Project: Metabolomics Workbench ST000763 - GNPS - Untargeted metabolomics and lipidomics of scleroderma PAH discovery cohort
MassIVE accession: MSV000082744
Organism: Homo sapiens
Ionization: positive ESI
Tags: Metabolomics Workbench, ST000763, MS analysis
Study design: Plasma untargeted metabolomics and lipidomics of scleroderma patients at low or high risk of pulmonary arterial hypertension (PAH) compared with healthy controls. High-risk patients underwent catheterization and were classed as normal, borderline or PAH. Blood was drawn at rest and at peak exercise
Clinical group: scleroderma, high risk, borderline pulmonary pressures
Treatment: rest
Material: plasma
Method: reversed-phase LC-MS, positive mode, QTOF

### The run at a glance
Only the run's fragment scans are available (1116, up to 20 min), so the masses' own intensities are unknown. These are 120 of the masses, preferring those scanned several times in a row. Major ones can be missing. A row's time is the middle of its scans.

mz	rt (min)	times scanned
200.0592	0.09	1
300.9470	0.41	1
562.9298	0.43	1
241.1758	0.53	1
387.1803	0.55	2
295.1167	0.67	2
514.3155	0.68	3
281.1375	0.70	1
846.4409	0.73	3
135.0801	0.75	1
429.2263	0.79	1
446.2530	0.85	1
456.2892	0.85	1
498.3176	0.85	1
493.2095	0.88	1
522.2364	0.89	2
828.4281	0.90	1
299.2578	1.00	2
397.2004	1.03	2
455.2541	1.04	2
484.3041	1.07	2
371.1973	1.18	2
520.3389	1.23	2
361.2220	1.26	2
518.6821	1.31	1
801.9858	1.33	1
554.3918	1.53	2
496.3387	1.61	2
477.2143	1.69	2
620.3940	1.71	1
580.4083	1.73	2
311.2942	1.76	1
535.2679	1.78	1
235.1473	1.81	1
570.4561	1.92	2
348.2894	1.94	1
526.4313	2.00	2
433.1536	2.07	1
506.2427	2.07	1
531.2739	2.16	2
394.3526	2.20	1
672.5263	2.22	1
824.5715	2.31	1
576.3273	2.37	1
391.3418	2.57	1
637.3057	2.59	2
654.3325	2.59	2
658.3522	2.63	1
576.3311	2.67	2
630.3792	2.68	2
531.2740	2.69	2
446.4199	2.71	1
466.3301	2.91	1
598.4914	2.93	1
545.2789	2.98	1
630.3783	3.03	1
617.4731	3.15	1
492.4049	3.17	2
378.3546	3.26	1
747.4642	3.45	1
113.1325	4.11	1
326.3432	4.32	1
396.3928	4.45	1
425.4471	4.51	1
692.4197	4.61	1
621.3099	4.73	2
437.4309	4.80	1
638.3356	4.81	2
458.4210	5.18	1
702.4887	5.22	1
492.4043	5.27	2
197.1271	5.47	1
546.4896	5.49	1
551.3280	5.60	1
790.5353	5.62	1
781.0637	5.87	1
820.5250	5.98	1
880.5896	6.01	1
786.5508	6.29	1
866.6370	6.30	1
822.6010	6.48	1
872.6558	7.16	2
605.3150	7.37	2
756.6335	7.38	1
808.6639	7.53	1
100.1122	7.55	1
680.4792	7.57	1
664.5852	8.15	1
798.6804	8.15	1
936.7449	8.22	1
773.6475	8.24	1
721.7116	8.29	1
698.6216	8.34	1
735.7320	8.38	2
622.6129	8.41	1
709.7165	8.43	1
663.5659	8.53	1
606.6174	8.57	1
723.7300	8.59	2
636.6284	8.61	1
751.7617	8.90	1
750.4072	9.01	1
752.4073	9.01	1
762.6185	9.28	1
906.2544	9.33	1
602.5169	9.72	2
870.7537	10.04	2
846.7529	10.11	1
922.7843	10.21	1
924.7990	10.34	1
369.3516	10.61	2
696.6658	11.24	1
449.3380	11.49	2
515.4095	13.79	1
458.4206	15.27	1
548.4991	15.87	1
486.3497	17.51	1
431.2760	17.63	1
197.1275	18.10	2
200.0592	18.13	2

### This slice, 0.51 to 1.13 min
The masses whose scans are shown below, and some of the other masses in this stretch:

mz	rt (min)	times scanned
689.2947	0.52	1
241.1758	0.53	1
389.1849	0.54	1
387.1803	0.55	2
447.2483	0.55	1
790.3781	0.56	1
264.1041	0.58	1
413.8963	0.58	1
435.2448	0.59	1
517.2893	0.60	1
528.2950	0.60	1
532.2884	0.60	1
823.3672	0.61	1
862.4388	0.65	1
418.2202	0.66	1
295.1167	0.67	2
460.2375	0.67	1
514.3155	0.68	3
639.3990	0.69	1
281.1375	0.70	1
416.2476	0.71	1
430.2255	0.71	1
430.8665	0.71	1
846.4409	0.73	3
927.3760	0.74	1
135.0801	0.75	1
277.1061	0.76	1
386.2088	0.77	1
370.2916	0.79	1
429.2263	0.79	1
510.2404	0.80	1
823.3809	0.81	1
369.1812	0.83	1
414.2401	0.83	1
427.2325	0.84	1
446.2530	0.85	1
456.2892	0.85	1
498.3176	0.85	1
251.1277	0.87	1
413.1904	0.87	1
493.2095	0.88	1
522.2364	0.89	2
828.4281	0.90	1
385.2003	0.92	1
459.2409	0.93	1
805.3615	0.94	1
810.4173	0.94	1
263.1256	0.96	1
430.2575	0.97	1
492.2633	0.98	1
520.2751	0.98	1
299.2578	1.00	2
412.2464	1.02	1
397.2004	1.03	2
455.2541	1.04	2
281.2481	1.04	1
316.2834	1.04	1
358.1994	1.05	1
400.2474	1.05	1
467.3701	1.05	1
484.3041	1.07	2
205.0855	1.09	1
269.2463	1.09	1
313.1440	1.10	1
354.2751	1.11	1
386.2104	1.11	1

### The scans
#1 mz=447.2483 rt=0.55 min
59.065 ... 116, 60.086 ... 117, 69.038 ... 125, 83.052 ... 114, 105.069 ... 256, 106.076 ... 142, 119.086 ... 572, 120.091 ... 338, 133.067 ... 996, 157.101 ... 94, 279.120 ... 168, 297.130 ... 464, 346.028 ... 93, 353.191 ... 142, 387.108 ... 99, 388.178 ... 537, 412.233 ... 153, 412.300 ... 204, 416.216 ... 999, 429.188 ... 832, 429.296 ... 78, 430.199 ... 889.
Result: By mass alone: 157.101 C12H13+, 119.086 C9H11+. No confident formula. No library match.

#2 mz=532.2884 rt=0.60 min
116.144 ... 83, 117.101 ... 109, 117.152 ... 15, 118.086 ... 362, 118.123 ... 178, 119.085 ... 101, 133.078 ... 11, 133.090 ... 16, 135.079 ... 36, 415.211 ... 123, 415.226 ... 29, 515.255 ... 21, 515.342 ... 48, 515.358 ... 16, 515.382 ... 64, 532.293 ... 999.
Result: By mass alone: 119.085 C9H11+, 118.123 C6H16NO+, 118.086 C5H12NO2+, 116.144 C7H18N+. No confident formula. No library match.

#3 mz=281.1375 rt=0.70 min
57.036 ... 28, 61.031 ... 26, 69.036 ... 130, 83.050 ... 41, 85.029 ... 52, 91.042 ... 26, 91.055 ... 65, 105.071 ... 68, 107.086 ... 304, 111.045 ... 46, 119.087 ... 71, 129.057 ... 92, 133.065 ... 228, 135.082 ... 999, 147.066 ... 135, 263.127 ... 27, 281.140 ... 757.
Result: Composition C15H21O5+; not identified further.

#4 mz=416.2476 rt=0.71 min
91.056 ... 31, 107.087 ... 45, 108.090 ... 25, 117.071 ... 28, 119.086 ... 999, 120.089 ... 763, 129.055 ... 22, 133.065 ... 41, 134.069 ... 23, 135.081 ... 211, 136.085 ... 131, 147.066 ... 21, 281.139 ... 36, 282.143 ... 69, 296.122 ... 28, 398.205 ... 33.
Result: By mass alone: 135.081 C9H11O+, 119.086 C9H11+. No confident formula. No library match.

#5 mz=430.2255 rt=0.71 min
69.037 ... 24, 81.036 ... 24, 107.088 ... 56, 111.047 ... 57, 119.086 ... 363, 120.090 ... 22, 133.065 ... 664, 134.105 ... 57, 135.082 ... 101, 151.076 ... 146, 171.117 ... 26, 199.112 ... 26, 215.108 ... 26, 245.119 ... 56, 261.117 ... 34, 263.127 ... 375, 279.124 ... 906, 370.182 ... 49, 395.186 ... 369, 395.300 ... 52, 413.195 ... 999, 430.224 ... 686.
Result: By mass alone: 151.076 C9H11O2+, 119.086 C9H11+. No confident formula. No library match.

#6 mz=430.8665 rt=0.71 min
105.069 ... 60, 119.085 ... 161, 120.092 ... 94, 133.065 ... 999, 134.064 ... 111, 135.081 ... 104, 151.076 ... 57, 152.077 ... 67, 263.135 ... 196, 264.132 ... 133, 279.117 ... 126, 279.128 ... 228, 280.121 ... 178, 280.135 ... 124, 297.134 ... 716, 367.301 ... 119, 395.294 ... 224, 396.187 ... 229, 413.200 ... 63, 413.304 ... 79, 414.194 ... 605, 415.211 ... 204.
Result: By mass alone: 135.081 C9H11O+, 105.069 C8H9+. No confident formula. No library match.

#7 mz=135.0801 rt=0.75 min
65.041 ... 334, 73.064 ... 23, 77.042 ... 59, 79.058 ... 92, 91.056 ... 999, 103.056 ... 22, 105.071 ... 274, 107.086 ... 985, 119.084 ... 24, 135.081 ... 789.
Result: Ion formula probably C9H11O+. This spectrum alone may not be enough to confirm it.

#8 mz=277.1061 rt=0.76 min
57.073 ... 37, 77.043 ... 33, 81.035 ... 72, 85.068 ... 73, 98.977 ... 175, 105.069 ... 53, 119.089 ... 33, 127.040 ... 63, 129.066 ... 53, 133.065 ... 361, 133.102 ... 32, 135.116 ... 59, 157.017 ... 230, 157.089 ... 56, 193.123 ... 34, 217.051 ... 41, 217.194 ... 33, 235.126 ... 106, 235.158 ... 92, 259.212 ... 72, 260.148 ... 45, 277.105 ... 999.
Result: By mass alone: 133.102 C10H13+, 127.040 C6H7O3+, 105.069 C8H9+. No confident formula. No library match.

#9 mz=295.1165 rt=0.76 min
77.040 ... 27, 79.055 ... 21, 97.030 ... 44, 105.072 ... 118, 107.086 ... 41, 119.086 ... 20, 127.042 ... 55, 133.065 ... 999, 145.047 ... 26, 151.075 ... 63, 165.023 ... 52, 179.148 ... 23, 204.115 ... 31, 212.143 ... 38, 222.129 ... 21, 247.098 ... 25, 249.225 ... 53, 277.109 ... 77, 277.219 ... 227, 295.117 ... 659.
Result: Neutral losses: C6H10O5 to 133.065. Tentative formulas, best first: C15H19O6+, score 0.84. If right, neutral C15H18O6, [M+H]+. If C15H19O6+: assigned product ions: 277.109 C15H17O5+, 151.075 C9H11O2+, 133.065 C9H9O+, 107.086 C8H11+. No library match.

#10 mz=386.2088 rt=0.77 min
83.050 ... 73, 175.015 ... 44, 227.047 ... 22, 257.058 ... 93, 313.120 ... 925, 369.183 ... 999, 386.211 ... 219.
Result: Ion formula probably C19H33NO5P+.
Fragment ions:
  83.050 C5H7O+
  175.015 C6H8O4P+
  257.058 C11H14O5P+
  313.120 C15H22O5P+ (C4H11N lost)
  369.183 C19H30O5P+ (NH3 lost)
  386.211 precursor

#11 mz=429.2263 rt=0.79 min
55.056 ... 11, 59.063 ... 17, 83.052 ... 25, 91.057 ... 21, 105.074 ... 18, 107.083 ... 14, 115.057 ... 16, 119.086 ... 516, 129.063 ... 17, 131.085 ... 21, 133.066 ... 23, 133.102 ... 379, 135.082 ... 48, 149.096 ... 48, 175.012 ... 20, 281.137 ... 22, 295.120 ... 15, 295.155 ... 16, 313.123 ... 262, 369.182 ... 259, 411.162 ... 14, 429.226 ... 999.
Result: C25H33O6+; most likely C25H32O6 as [M+H]+. No structure assigned.
Possible structures for C25H32O6 [M+H]+ (probability):
  Cc1ccc(C2OC3COC(c4ccc(C(C)C)cc4)OC3C(C(O)CO)O2)cc1C (12%)
  Cc1ccc(C2OCC3OC(c4ccc(C(C)C)cc4)OC(C(O)CO)C3O2)cc1C (6%)
  other (82%)
Fragment ions:
  119.086 C9H11+
  131.085 C10H11+
  133.102 C10H13+
  149.096 C10H13O+
  313.123 C22H17O2+
  429.226 precursor

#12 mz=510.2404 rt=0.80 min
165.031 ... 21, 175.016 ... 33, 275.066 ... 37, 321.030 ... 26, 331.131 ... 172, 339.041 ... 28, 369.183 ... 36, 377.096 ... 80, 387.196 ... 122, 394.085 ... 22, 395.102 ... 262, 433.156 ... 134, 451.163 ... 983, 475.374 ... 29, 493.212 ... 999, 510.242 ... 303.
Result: Ion formula probably C22H42NO8P2+. This scan alone may not settle the call.
Fragment ions:
  395.102 C15H25O8P2+
  433.156 C19H31O7P2+
  451.163 C19H33O8P2+ (C3H9N lost)
  493.212 C22H39O8P2+ (NH3 lost)
  510.242 precursor

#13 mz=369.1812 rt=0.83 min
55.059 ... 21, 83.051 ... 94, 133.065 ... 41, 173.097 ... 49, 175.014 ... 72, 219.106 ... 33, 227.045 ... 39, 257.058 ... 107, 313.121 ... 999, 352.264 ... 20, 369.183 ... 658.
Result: Ion formula probably C21H25N2O4+.
Fragment ions:
  133.065 C9H9O+
  173.097 C12H13O+
  313.121 C17H17N2O4+ (C4H8 lost)
  369.183 precursor

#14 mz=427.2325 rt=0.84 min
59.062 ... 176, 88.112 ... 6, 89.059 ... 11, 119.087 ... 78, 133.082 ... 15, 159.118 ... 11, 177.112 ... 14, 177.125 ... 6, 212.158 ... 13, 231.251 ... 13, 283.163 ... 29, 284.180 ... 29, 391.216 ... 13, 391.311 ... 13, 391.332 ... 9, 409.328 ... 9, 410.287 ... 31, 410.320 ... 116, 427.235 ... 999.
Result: By mass alone: 159.118 C12H15+, 119.087 C9H11+, 89.059 C4H9O2+. No confident formula. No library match.

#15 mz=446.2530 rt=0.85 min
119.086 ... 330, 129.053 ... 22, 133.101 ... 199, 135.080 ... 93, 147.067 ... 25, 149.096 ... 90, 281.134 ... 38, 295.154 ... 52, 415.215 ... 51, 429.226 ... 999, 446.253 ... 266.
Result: Elutes with scan 11, and the two masses fit one molecule, C25H32O6, as [M+H]+ there and [M+NH4]+ here. The ion is then C25H36NO6+.
Fragment ions:
  119.086 C9H11+
  133.101 C10H13+
  135.080 C9H11O+
  149.096 C10H13O+
  295.154 C16H23O5+
  429.226 C25H33O6+ (NH3 lost)
  446.253 precursor

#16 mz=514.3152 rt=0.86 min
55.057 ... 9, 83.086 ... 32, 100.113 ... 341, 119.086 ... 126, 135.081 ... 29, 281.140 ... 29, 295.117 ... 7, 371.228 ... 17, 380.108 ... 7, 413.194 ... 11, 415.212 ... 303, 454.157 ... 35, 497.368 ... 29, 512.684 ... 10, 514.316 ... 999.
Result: By mass alone: 119.086 C9H11+, 83.086 C6H11+. No confident formula. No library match.

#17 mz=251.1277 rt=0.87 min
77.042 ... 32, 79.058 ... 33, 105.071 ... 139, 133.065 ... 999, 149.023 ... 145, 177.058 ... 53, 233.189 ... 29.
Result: C14H19O4+; most likely C14H18O4 as [M+H]+. No structure assigned.
Fragment ions:
  105.071 C8H9+
  133.065 C9H9O+

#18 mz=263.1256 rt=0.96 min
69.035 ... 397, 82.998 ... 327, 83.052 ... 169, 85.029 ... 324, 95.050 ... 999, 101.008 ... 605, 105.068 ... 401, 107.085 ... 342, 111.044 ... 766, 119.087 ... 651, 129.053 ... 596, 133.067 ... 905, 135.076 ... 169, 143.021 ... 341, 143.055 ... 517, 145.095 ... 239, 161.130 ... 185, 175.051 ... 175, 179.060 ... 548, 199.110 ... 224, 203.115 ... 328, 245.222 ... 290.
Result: Neutral losses: CH2O2 + H2O to 199.110. By mass alone: 85.029 C4H5O2+. No confident formula. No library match.

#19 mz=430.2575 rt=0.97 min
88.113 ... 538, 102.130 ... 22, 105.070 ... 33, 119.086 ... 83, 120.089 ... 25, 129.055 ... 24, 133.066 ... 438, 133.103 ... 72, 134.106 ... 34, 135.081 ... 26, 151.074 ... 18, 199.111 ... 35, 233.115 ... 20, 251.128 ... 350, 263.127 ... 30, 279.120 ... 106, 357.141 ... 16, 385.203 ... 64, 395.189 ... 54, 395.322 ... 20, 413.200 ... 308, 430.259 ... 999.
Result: By mass alone: 119.086 C9H11+, 105.070 C8H9+. No confident formula. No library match.

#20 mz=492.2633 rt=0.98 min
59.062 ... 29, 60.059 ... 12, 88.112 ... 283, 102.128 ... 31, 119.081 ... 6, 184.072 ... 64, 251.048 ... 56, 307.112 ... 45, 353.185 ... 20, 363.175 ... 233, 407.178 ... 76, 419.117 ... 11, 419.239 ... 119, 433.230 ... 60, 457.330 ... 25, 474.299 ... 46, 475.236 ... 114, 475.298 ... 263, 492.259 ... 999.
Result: By mass alone: 102.128 C6H16N+, 88.112 C5H14N+. No confident formula. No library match.

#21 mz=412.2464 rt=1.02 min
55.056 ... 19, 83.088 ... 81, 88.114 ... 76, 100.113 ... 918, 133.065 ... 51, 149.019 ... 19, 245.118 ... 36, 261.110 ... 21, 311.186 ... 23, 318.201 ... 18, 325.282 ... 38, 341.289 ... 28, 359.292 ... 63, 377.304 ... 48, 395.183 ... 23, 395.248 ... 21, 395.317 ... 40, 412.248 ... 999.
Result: By mass alone: 100.113 C6H14N+. Tentative formulas, best first: C25H34NO4+, score 0.11. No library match.

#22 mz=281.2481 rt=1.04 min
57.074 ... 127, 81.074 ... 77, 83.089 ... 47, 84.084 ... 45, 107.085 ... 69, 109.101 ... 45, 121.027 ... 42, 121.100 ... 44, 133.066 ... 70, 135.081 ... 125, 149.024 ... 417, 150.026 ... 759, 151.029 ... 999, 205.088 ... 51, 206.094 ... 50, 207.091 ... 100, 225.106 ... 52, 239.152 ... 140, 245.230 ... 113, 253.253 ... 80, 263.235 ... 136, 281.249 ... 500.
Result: Ion formula probably C18H33O2+. This scan alone may not settle the call. Some main peaks are unassigned, so the spectrum may be mixed.

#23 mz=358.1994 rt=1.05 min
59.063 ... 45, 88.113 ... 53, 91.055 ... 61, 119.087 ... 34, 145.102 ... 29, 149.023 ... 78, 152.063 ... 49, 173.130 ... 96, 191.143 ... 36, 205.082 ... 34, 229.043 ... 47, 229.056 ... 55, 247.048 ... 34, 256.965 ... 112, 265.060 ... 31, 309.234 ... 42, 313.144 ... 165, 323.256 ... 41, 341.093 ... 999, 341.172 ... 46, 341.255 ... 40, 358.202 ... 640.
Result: Neutral losses: C2H7N to 313.144. By mass alone: 88.113 C5H14N+. No confident formula. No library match.

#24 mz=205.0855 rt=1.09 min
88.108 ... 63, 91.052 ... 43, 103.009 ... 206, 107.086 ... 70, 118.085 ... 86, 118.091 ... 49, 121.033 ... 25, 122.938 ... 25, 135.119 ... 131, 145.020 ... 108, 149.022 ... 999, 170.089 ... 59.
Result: Composition C12H13O3+; not identified further. This scan alone may not settle the call.

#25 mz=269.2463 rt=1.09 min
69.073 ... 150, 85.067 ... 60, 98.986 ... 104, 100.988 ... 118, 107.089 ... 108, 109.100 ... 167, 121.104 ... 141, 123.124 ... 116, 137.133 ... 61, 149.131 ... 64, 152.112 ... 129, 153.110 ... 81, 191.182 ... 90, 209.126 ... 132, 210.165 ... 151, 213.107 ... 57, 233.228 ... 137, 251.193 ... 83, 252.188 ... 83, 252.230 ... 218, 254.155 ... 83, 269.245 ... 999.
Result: By mass alone: 137.133 C10H17+. No confident formula. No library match.

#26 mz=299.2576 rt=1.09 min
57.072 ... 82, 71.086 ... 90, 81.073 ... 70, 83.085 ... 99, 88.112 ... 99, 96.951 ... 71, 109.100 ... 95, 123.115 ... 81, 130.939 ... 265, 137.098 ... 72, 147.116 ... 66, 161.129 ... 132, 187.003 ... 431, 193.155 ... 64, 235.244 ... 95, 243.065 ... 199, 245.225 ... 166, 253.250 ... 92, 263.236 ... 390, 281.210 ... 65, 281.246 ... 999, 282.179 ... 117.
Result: By mass alone: 88.112 C5H14N+, 71.086 C5H11+. No confident formula. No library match.

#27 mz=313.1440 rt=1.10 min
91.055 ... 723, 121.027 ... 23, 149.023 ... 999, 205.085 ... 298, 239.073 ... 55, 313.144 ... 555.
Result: Likely Benzyl butyl phthalate, CCCCOC(=O)c1ccccc1C(=O)OCc1ccccc1 or a close isomer (C19H20O4, [M+H]+). Class: Benzene and substituted derivatives.
Possible structures for C19H20O4 [M+H]+ (probability):
  Benzyl butyl phthalate, CCCCOC(=O)c1ccccc1C(=O)OCc1ccccc1 (45%)
  other (55%)
Fragment ions:
  91.055 C7H7+
  149.023 C8H5O3+
  313.144 precursor

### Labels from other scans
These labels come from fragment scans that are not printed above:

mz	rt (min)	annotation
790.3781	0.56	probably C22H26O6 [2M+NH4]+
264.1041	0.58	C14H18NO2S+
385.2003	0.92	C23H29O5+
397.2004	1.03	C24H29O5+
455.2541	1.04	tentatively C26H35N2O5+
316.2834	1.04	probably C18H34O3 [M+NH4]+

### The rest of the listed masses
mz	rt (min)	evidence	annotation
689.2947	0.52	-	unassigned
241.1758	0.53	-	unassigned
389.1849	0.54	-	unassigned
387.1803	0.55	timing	probably [M+H]+ of the molecule that gives 790.3781 (C22H26O6)
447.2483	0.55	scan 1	unassigned
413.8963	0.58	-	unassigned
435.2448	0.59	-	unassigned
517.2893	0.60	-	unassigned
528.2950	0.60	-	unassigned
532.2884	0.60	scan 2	unassigned
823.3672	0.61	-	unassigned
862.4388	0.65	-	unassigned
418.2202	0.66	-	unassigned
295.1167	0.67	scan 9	unassigned
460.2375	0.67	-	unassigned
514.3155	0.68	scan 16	unassigned
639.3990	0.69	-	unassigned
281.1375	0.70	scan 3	probably C15H21O5+
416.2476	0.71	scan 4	unassigned
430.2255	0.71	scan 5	unassigned
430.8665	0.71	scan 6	unassigned
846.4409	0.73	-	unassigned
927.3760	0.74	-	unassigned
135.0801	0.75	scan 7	tentatively C9H11O+
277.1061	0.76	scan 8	unassigned
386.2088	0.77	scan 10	tentatively C19H33NO5P+
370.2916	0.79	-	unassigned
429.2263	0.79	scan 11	probably C25H32O6 [M+H]+
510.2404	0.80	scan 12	tentatively C22H42NO8P2+
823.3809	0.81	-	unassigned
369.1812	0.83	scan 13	tentatively C21H25N2O4+
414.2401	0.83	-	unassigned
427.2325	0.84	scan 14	unassigned
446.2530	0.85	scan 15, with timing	probably [M+NH4]+ of the molecule that gives 429.2263 (C25H32O6)
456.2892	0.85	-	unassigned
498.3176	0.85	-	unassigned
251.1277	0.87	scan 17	probably C14H18O4 [M+H]+
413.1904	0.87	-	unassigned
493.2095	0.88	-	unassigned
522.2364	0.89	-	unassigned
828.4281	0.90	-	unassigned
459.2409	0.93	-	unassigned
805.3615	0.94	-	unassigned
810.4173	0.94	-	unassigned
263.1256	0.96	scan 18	unassigned
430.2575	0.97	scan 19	unassigned
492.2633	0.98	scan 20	unassigned
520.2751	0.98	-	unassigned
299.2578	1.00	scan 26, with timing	probably [M+H]+ of the molecule that gives 316.2834 (C18H34O3)
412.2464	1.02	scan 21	unassigned
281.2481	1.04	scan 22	tentatively C18H33O2+ (the spectrum may be mixed)
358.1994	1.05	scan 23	unassigned
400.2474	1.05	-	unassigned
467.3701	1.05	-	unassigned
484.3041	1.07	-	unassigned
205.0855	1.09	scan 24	probably C12H13O3+
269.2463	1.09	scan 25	unassigned
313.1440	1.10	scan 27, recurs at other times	likely Benzyl butyl phthalate or an isomer, C19H20O4 [M+H]+, usually a lab contaminant (perhaps background, or a peak's tail)
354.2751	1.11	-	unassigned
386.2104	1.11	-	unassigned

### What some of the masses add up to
- At 0.56 min, 2 masses probably come from one molecule, C22H26O6: 790.3781 [2M+NH4]+ and 387.1803 [M+H]+.
- At 0.79 min, 2 masses probably come from one molecule, C25H32O6: 429.2263 [M+H]+ and 446.2530 [M+NH4]+.
- At 1.04 min, 2 masses probably come from one molecule, C18H34O3: 316.2834 [M+NH4]+ and 299.2578 [M+H]+.